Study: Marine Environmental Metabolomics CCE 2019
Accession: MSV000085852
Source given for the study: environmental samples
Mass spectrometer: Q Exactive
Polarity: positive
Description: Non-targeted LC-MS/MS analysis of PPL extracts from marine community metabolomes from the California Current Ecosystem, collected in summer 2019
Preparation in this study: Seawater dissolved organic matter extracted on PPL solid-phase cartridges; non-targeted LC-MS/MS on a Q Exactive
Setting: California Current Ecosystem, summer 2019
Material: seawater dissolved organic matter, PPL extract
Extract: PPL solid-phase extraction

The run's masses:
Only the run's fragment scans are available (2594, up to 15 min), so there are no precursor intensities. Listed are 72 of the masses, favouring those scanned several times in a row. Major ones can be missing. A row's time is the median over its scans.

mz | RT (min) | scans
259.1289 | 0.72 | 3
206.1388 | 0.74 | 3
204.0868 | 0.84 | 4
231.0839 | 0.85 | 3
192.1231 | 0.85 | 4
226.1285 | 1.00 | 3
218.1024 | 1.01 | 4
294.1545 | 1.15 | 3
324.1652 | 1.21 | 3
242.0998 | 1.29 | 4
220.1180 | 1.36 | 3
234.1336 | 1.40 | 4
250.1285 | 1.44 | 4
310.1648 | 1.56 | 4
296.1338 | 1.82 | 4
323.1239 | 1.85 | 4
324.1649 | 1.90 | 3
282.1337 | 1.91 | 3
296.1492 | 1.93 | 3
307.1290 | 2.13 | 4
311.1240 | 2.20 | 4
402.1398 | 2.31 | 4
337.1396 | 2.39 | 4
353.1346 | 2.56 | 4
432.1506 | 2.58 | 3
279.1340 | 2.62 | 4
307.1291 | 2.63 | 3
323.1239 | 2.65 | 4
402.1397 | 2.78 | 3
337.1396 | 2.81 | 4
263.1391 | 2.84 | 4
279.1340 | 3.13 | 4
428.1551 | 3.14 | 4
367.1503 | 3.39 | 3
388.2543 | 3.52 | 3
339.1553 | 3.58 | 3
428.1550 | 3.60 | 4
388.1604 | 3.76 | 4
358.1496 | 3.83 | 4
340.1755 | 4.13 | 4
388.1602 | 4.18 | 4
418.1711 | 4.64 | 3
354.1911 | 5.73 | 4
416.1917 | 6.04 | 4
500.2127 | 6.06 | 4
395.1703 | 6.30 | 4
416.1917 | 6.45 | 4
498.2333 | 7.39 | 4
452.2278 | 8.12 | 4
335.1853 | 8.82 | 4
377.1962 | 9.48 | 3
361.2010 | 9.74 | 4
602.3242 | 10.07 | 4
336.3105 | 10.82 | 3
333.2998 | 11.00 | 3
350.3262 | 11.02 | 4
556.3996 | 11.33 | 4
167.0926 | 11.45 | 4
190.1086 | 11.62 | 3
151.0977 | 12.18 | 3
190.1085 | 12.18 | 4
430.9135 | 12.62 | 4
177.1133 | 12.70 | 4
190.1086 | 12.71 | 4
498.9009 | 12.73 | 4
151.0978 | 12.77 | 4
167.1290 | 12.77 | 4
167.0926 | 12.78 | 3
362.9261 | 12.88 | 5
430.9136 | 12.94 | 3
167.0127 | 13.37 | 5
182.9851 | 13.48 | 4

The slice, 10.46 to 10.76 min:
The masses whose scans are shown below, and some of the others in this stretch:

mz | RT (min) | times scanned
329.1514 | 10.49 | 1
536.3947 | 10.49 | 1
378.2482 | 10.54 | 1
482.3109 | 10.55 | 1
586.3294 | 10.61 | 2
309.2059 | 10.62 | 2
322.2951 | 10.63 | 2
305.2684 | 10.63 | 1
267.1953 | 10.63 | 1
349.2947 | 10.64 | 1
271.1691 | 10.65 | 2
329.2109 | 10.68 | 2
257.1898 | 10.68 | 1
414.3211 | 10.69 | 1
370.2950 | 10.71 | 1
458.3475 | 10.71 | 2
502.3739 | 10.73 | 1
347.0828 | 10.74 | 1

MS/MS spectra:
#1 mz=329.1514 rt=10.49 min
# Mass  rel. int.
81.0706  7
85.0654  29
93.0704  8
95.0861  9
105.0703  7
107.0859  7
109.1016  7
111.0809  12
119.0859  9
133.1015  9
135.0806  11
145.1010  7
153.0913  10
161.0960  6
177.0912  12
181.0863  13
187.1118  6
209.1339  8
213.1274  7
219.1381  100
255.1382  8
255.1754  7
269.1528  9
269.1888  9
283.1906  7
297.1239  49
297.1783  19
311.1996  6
Low-mass fragments fit 135.0806 C9H11O+, 119.0859 C9H11+, 111.0809 C7H11O+, 95.0861 C7H11+, 85.0654 C5H9O+.

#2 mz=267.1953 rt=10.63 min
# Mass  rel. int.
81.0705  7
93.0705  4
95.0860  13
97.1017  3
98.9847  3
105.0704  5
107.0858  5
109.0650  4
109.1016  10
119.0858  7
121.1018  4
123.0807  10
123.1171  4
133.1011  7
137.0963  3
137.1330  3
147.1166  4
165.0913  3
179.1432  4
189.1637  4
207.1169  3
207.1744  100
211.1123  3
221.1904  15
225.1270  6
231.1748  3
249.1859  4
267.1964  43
Likely formula C16H26O3 ([M+H]+, ion C16H27O3+). Confidence 0.77.
Chance of each structure for C16H26O3 [M+H]+: CCCCCCCc1oc(CCC(=O)O)c(C)c1C (in silico) 0.13; CCCCCCc1oc(CCCC(=O)O)c(C)c1C (in silico) 0.03; none of these 0.84

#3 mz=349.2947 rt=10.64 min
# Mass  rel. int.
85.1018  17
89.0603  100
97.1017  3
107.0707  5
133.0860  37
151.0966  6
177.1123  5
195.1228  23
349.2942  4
Peaks explained: 195.1228 C8H19O5+, 151.0966 C6H15O4+, 107.0707 C4H11O3+, 85.1018 C6H13+. Likely formula C19H40O5 ([M+H]+, ion C19H41O5+). Confidence 0.99. Likely class: Organooxygen compounds.
Chance of each structure for C19H40O5 [M+H]+: 2-[2-[2-(2-undecoxyethoxy)ethoxy]ethoxy]ethanol, CCCCCCCCCCCOCCOCCOCCOCCO 0.43; 2-[2-[2-[2-(3-methyldecoxy)ethoxy]ethoxy]ethoxy]ethanol, CCCCCCCC(C)CCOCCOCCOCCOCCO 0.06; 2-[2-[2-[2-(2-methyldecoxy)ethoxy]ethoxy]ethoxy]ethanol, CCCCCCCCC(C)COCCOCCOCCOCCO 0.05; 2-[2-[2-[2-(9-methyldecoxy)ethoxy]ethoxy]ethoxy]ethanol, CC(C)CCCCCCCCOCCOCCOCCOCCO 0.04; 2-[2-[2-[2-(4-methyldecoxy)ethoxy]ethoxy]ethoxy]ethanol, CCCCCCC(C)CCCOCCOCCOCCOCCO 0.03; none of these 0.39

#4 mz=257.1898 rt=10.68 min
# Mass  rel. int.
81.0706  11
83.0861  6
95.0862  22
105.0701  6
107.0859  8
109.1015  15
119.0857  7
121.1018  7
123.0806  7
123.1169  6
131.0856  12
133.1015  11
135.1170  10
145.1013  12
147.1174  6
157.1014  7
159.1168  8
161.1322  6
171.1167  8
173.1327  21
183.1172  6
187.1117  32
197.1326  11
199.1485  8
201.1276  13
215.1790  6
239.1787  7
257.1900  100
Assigned ions: 187.1117 C13H15O+, 95.0862 C7H11+. Composition C18H25O+; not identified further. Confidence 1.00.

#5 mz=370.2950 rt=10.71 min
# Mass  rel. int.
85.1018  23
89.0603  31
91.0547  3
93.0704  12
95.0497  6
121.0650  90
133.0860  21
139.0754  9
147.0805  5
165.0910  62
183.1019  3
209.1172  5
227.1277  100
Assigned product ions: 227.1277 C12H19O4+, 165.0910 C10H13O2+, 121.0650 C8H9O+. Likely formula C21H36O4 ([M+NH4]+, ion C21H40NO4+). Confidence 0.99.
Chance of each structure for C21H36O4 [M+NH4]+: CCCCCCC(C)(C)c1ccc(OCCOCCOCCO)cc1 0.29; none of these 0.71

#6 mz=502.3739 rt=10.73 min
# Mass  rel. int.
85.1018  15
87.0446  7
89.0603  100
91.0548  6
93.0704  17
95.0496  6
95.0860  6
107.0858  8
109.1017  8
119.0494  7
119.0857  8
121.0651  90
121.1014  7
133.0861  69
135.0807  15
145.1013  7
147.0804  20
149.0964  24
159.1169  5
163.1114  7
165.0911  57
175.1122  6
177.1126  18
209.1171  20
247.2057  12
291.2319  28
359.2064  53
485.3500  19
Fragments: 359.2064 C18H31O7+, 209.1171 C12H17O3+, 165.0911 C10H13O2+, 149.0964 C10H13O+, 147.0804 C10H11O+, 121.0651 C8H9O+. Composition C27H52NO7+; not identified further. Confidence 1.00. Likely class: Benzene and substituted derivatives.

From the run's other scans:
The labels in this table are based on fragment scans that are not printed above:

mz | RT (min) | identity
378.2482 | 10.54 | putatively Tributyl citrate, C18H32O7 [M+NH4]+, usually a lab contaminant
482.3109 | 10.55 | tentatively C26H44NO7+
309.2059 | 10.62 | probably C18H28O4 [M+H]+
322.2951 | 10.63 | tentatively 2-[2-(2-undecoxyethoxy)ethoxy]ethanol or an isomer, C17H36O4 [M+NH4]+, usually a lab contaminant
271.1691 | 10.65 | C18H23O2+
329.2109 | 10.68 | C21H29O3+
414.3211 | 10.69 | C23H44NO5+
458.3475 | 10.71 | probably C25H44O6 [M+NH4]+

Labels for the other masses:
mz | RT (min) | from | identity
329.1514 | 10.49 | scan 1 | unknown
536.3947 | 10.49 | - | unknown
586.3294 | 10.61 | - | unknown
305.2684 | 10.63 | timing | probably [M+H]+ of the molecule that gives 322.2951 (tentatively 2-[2-(2-undecoxyethoxy)ethoxy]ethanol or an isomer), usually a lab contaminant
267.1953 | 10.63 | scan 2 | probably C16H26O3 [M+H]+
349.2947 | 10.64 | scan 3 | probably C19H40O5 [M+H]+
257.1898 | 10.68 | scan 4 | C18H25O+
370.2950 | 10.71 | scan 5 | probably C21H36O4 [M+NH4]+
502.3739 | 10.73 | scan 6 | C27H52NO7+
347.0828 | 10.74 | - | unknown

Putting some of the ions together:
- At 10.63 min, 2 masses probably come from one molecule, tentatively 2-[2-(2-undecoxyethoxy)ethoxy]ethanol or an isomer (C17H36O4), usually a lab contaminant: 322.2951 [M+NH4]+ and 305.2684 [M+H]+.